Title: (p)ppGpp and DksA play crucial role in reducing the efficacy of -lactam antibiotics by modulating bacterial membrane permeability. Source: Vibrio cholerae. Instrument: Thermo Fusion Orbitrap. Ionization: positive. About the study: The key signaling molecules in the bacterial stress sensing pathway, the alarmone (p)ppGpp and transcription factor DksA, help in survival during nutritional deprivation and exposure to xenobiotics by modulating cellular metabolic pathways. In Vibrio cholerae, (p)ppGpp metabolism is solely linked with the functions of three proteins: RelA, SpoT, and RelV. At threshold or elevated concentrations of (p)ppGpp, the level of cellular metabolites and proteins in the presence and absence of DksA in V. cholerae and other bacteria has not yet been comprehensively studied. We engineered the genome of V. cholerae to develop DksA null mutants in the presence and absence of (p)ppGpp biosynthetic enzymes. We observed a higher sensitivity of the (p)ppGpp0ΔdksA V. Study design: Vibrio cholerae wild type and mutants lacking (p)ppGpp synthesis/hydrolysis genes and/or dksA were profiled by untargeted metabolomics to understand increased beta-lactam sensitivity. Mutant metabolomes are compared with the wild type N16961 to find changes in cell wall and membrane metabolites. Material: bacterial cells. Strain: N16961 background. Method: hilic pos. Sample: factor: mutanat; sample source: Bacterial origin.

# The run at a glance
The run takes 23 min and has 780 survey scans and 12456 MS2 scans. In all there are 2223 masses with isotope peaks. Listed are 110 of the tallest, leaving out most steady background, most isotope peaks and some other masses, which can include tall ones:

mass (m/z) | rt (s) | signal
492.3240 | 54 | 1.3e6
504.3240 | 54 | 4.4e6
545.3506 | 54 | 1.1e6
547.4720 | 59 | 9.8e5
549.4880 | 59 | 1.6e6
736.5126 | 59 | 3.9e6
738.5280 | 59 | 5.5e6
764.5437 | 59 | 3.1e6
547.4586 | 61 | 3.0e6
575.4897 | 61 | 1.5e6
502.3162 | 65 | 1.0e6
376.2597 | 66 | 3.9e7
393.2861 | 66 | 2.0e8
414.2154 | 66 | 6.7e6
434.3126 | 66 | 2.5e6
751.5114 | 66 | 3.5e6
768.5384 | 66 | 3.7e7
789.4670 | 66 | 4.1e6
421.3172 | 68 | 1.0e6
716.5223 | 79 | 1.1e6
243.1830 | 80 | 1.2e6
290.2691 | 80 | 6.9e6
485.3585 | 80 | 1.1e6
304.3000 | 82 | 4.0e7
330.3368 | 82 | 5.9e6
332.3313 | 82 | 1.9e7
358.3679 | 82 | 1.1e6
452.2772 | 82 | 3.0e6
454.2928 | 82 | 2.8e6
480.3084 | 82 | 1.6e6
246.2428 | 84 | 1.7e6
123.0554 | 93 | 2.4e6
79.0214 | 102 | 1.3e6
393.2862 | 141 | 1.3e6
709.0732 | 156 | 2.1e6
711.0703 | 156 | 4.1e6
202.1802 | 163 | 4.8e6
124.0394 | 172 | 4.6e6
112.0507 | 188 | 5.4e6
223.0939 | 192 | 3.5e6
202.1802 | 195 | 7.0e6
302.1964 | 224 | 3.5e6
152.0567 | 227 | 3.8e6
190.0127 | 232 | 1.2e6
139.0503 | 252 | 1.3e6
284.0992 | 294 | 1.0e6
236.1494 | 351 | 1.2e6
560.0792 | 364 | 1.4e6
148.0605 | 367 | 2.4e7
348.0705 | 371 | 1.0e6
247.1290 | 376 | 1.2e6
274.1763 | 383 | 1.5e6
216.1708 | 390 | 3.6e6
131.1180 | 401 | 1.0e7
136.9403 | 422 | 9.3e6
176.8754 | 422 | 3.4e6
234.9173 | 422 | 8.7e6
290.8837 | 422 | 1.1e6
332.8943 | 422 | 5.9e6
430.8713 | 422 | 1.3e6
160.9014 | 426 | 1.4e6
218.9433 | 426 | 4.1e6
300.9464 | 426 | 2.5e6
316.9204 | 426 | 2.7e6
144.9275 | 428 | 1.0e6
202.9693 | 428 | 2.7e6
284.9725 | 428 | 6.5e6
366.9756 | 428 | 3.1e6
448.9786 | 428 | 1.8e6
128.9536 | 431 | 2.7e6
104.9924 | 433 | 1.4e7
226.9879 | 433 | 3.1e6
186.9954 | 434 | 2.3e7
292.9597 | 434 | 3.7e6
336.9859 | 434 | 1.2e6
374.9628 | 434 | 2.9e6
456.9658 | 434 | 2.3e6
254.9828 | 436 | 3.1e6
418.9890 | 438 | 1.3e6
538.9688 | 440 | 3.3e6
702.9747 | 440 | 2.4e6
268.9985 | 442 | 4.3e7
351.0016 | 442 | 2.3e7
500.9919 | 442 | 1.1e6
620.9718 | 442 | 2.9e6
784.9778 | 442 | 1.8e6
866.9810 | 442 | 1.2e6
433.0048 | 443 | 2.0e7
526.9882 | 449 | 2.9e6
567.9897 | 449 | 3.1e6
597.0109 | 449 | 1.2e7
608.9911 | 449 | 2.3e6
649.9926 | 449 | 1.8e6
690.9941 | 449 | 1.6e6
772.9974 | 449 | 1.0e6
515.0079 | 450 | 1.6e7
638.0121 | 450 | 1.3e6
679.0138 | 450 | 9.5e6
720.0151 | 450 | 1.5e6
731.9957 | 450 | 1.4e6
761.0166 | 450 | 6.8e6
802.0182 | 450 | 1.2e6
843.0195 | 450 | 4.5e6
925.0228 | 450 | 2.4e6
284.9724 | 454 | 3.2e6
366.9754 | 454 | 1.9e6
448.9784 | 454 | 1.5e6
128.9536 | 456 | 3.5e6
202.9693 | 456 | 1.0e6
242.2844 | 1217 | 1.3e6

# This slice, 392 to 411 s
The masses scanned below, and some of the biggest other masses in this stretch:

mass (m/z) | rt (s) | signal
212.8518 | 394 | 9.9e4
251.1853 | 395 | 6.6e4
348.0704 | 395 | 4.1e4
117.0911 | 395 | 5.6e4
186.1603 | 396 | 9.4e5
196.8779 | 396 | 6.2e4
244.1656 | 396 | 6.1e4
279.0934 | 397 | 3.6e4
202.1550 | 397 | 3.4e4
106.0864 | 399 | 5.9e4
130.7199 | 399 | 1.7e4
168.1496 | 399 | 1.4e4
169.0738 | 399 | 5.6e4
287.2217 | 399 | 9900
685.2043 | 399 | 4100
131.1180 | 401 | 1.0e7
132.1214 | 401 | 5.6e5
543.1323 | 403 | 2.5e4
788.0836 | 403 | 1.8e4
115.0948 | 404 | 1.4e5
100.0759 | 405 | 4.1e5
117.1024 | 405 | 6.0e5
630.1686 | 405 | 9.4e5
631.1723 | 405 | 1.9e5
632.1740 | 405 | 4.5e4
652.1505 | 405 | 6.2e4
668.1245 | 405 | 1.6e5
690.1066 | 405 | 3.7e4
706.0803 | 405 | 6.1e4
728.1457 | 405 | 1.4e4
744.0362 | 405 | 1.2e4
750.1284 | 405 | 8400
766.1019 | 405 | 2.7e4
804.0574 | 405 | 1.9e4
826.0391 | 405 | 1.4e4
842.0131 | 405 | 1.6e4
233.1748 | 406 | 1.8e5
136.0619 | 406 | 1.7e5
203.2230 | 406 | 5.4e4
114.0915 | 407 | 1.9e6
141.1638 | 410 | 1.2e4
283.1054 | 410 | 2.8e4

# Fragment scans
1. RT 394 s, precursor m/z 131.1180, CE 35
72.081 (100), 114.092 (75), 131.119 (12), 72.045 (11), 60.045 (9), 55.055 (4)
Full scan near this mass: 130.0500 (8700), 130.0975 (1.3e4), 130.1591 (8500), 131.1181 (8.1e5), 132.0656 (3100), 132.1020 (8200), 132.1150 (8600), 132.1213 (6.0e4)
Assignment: Neutral formula C6H14N2O ([M+H]+); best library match N-acetylputrescine, SMILES CC(=O)NCCCCN.
Assigned peaks:
  131.119 precursor
  114.092 C6H12NO+ loss of NH3
  72.081 C4H10N+ (*CCCCN)
  72.045 C3H6NO+ loss of C3H9N
  60.045 C2H6NO+ loss of C4H9N
  55.055 C4H7+ loss of C2H8N2O

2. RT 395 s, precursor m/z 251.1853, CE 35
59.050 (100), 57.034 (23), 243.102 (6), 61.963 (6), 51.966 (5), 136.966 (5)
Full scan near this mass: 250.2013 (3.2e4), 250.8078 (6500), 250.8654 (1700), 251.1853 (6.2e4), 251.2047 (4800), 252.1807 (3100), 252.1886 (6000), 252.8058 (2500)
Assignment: Tentatively Tetrapropylene glycol, CC(O)COC(C)COC(C)COC(C)CO (C12H26O5, [M+H]+). Likely class: Organooxygen compounds.
Assigned peaks:
  59.050 C3H7O+
  57.034 C3H5O+
Candidates for C12H26O5 [M+H]+, with the chance of each:
  Tetrapropylene glycol, CC(O)COC(C)COC(C)COC(C)CO: 65%
  CC(O)COC(C)COCC(C)OCC(C)O: 6%
  not listed: 29%

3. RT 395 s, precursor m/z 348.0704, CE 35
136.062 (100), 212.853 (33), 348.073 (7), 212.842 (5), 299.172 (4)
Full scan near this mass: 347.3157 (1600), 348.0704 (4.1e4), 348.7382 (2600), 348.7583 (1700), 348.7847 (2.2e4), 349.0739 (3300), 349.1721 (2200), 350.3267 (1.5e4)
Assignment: C10H15N5O7P+; most likely C10H14N5O7P as [M+H]+. No structure assigned.
Assigned peaks:
  348.073 precursor
  136.062 C5H6N5+

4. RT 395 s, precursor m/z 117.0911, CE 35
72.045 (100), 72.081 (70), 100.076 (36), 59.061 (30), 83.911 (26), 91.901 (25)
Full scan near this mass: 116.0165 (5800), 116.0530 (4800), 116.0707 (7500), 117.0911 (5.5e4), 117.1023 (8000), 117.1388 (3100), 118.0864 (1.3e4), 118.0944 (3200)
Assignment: C6H13O2+; most likely C6H12O2 as [M+H]+. No structure assigned. Some main peaks are unassigned, so the spectrum may be mixed.

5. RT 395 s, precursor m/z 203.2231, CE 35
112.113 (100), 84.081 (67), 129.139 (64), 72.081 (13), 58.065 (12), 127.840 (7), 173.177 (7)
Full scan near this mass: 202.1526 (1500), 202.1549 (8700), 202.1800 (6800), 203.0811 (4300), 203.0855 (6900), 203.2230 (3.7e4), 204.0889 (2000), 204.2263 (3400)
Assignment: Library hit: Spermine; C10H26N4; [M+H]+; NCCCNCCCCNCCCN.
Assigned peaks:
  129.139 C7H17N2+ (*CCCCNCCCN)
  84.081 C5H10N+
  72.081 C4H10N+
  58.065 C3H8N+

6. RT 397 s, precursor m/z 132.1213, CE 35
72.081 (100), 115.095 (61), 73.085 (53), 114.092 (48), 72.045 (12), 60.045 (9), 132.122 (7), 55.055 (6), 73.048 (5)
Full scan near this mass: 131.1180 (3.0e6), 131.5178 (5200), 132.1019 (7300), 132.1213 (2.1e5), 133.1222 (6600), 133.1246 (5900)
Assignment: Best structure, with high confidence: N-acetylputrescine, CC(=O)NCCCCN (C6H14N2O, [M+H]+). What was isolated is the M+1 isotope of that ion.

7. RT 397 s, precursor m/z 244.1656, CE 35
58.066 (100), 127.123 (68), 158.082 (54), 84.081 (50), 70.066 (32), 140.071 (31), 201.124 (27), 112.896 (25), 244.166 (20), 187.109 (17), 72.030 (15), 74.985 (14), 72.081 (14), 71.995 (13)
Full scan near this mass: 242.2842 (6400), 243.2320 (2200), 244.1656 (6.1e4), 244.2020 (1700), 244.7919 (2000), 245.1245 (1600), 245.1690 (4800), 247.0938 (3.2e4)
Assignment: Tentative composition C11H22N3O3+.
Assigned peaks:
  244.166 precursor
  201.124 C9H17N2O3+ loss of C2H5N
  187.109 C8H15N2O3+ loss of C3H7N
  158.082 C7H12NO3+ loss of C4H10N2
  140.071 C7H10NO2+
  127.123 C7H15N2+
  84.081 C5H10N+
  72.081 C4H10N+
  70.066 C4H8N+
  58.066 C3H8N+

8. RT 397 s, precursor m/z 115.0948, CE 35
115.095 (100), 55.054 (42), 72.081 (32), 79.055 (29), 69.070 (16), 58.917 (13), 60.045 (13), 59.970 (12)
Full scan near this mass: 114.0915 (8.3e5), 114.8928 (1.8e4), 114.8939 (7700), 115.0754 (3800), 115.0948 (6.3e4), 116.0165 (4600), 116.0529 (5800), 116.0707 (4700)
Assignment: C6H12NO+; most likely C6H11NO as [M+H]+. No structure assigned. What was isolated is the M+1 isotope of that ion.

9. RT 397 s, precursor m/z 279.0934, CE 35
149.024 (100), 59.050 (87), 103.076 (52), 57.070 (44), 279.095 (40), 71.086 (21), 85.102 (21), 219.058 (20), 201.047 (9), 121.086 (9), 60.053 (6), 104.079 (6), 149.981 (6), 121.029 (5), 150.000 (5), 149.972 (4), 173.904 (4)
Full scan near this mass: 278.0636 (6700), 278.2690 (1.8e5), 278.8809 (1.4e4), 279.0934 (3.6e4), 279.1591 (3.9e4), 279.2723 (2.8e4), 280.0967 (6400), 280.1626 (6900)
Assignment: Tentative composition C18H16OP+. The spectrum may be mixed.

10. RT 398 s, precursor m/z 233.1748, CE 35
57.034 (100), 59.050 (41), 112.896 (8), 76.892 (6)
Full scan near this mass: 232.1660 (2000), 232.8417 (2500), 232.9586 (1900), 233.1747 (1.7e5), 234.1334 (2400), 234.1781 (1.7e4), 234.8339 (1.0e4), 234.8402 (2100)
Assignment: Ion formula C12H25O4+; adduct and structure open.
Assigned peaks:
  59.050 C3H7O+
  57.034 C3H5O+
Candidates for C12H24O4 [M+H]+, with the chance of each:
  3-[3-(3-prop-2-enoxypropoxy)propoxy]propan-1-ol, C=CCOCCCOCCCOCCCO: 10%
  not listed: 90%

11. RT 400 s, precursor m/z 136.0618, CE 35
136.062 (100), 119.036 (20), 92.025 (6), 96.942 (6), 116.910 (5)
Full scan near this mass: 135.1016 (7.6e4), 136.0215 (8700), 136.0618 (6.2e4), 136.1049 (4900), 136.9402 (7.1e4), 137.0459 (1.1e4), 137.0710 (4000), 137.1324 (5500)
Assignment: Ion formula C5H6N5+; adduct and structure open. May be an in-source fragment.
Assigned peaks:
  136.062 precursor
  119.036 C5H3N4+ loss of NH3
  92.025 C4H2N3+ loss of CH4N2

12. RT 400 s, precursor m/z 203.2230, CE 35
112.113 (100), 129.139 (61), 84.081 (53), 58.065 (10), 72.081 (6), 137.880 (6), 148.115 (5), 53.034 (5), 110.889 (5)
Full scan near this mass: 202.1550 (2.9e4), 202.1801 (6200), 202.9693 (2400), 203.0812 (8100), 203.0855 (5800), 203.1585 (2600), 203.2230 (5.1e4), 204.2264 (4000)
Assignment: [M+H]+ of Spermine (C10H26N4); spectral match. NCCCNCCCCNCCCN.
Assigned peaks:
  129.139 C7H17N2+ (*CCCCNCCCN)
  84.081 C5H10N+
  72.081 C4H10N+
  58.065 C3H8N+

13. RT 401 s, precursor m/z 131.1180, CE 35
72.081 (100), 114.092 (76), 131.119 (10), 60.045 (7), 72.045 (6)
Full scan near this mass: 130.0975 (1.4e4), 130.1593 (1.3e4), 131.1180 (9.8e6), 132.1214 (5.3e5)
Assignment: [M+H]+ of C6H14N2O, probably N-acetylputrescine, CC(=O)NCCCCN.
Assigned peaks:
  131.119 precursor
  114.092 C6H12NO+ loss of NH3
  72.081 C4H10N+ (*CCCCN)
  72.045 C3H6NO+ loss of C3H9N
  60.045 C2H6NO+ loss of C4H9N
Candidates for C6H14N2O [M+H]+, with the chance of each:
  N-acetylputrescine, CC(=O)NCCCCN: 83%
  not listed: 17%

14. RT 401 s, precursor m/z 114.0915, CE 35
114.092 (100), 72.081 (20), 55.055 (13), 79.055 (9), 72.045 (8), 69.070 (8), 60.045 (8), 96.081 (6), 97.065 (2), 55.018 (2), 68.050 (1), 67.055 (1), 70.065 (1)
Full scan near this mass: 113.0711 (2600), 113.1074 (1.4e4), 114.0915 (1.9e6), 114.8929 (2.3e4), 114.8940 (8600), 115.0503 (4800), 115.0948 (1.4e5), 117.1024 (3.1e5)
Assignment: Ion formula C6H12NO+; adduct and structure open.
Assigned peaks:
  114.092 precursor
  97.065 C6H9O+ loss of NH3
  96.081 C6H10N+ loss of H2O
  79.055 C6H7+ loss of H2O + NH3
  72.081 C4H10N+ loss of C2H2O
  72.045 C3H6NO+ loss of C3H6
  70.065 C4H8N+ loss of C2H4O
  69.070 C5H9+ loss of CH3NO
  68.050 C4H6N+ loss of C2H6O
  67.055 C5H7+ loss of CH5NO
  60.045 C2H6NO+ loss of C4H6
  55.055 C4H7+ loss of C2H5NO
  55.018 C3H3O+ loss of C3H9N

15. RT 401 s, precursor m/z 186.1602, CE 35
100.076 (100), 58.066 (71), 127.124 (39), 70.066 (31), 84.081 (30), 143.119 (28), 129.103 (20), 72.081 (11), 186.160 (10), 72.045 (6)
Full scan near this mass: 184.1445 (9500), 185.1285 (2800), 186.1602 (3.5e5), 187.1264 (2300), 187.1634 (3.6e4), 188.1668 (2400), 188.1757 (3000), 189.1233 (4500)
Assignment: C9H20N3O+; most likely C9H19N3O as [M+H]+. No structure assigned.
Assigned peaks:
  186.160 precursor
  143.119 C7H15N2O+ loss of C2H5N
  129.103 C6H13N2O+ loss of C3H7N
  127.124 C7H15N2+ loss of C2H5NO
  100.076 C5H10NO+ loss of C4H10N2
  84.081 C5H10N+
  72.081 C4H10N+
  72.045 C3H6NO+
  70.066 C4H8N+
  58.066 C3H8N+

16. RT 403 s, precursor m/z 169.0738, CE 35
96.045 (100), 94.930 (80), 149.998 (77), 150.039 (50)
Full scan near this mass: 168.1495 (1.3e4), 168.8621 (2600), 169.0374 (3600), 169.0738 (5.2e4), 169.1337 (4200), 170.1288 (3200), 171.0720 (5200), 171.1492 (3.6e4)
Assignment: Elutes with scan 1, and together they fit one molecule, C6H14N2O, as [M+H]+ there and [M+K]+ here. That would make the ion C6H14KN2O+.

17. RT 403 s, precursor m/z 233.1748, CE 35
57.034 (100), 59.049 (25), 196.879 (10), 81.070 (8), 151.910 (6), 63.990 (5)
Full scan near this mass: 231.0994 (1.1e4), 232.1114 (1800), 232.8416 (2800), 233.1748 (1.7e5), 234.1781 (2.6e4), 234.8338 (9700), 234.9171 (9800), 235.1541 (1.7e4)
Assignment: Ion formula C12H25O4+; adduct and structure open.
Assigned peaks:
  81.070 C6H9+
  59.049 C3H7O+
  57.034 C3H5O+
Candidates, with the chance of each:
  C=CCOCC(C)OCC(C)OCC(C)O as [M+H]+: 5%
  Tetrapropylene glycol, CC(O)COC(C)COC(C)COC(C)CO as [M+H-H2O]+: 5%
  not listed: 90%

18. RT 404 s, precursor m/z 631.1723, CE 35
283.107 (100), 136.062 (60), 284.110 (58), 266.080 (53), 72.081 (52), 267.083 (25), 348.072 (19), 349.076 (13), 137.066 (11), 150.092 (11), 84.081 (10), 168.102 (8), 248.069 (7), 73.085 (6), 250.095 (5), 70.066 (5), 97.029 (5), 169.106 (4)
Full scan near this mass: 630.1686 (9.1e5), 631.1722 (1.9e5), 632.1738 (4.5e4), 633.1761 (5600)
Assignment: C19H34N7O13P2+; most likely C19H33N7O13P2 as [M+H]+. No structure assigned. What was isolated is the M+1 isotope of that ion.

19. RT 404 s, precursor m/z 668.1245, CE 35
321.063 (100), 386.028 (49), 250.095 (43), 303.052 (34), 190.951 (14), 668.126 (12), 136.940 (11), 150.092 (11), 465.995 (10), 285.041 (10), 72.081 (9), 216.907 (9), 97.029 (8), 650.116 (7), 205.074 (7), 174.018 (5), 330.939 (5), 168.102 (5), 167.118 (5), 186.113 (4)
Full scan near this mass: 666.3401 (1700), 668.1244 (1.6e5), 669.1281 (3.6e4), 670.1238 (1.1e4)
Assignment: C19H33KN7O13P2+; most likely C19H33N7O13P2 as [M+K]+. No structure assigned. Likely class: Purine nucleotides. This ion alone may not settle the call.
Assigned peaks:
  668.126 precursor
  650.116 C19H31KN7O12P2+ loss of H2O
  97.029 C5H5O2+
  72.081 C4H10N+

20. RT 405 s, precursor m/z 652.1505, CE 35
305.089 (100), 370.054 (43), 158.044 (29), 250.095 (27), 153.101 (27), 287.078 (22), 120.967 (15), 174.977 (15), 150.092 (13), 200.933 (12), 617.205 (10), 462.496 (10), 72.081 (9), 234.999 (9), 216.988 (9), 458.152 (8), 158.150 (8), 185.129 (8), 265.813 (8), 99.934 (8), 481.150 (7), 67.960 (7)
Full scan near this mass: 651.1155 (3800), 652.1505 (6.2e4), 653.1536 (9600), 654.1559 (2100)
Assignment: Elutes with scan 19, and together they fit one molecule, C19H33N7O13P2, as [M+K]+ there and [M+Na]+ here. That would make the ion C19H33N7NaO13P2+.
Assigned peaks:
  153.101 C6H14N2NaO+
  72.081 C4H10N+

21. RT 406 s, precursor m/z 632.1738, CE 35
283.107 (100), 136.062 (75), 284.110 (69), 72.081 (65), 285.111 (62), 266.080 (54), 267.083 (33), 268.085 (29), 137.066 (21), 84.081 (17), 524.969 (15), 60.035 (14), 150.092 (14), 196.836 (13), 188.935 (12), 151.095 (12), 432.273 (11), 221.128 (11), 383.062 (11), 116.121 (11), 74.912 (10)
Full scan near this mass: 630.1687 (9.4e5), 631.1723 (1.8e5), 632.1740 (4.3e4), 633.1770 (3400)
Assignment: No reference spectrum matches. No confident formula.

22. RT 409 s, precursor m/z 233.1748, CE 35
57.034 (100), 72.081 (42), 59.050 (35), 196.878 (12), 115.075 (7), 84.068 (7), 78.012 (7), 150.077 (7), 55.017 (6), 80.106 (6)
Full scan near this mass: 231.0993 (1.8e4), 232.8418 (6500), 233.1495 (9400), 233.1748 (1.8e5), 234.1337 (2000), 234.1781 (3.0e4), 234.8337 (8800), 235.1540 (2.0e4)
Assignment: Tentative composition C12H25O4+.
Assigned peaks:
  115.075 C6H11O2+
  59.050 C3H7O+
  57.034 C3H5O+
  55.017 C3H3O+

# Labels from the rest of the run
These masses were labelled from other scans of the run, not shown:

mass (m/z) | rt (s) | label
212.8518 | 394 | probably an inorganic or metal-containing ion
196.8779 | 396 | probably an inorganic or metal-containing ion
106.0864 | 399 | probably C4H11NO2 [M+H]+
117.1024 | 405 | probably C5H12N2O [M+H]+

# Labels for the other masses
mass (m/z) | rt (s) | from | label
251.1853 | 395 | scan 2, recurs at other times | tentatively Tetrapropylene glycol, C12H26O5 [M+H]+, usually a lab contaminant (perhaps background, or a peak's tail)
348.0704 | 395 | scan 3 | probably C10H14N5O7P [M+H]+
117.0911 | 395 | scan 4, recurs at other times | probably C6H12O2 [M+H]+ (the spectrum may be mixed) (perhaps background, or a peak's tail)
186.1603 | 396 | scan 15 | probably C9H19N3O [M+H]+
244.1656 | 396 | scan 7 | tentatively C11H22N3O3+
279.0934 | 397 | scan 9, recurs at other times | tentatively C18H16OP+ (the spectrum may be mixed) (perhaps background, or a peak's tail)
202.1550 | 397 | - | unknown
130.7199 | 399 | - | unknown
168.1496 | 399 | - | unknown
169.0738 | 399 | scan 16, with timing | probably [M+K]+ of the molecule that gives 131.1180 (putatively N-acetylputrescine)
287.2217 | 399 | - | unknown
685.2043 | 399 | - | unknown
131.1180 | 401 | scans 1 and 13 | putatively N-acetylputrescine, C6H14N2O [M+H]+
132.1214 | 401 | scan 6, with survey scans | probably an isotope peak of 131.1180
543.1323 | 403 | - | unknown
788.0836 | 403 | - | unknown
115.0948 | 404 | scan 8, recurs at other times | perhaps an isotope peak of C6H12NO+ (perhaps background, or a peak's tail)
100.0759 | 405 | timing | probably [M+H-NH3]+ of the molecule that gives 117.1024 (C5H12N2O)
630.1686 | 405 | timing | probably [M+H]+ of the molecule that gives 668.1245 (C19H33N7O13P2)
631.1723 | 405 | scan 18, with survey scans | probably an isotope peak of 630.1686
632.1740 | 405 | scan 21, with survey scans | probably an isotope peak of 630.1686
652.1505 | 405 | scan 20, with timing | probably [M+Na]+ of the molecule that gives 668.1245 (C19H33N7O13P2)
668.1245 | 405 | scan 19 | probably C19H33N7O13P2 [M+K]+
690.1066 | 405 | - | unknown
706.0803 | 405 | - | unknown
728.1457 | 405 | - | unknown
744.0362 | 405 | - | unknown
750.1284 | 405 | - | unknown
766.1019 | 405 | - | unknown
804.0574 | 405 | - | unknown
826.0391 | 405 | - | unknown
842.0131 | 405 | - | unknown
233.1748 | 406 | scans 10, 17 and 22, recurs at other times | C12H25O4+ (perhaps background, or a peak's tail)
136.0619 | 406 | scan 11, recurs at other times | C5H6N5+ (perhaps background, or a peak's tail)
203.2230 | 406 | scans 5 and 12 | putatively Spermine, C10H26N4 [M+H]+
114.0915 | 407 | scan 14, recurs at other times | C6H12NO+ (perhaps background, or a peak's tail)
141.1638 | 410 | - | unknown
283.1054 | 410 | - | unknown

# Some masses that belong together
- At 401 s, 2 masses probably come from one molecule, putatively N-acetylputrescine (C6H14N2O): 131.1180 [M+H]+ and 169.0738 [M+K]+.
- At 405 s, 3 masses probably come from one molecule, C19H33N7O13P2: 668.1245 [M+K]+, 630.1686 [M+H]+ and 652.1505 [M+Na]+.
- At 405 s, 2 masses probably come from one molecule, C5H12N2O: 117.1024 [M+H]+ and 100.0759 [M+H-NH3]+.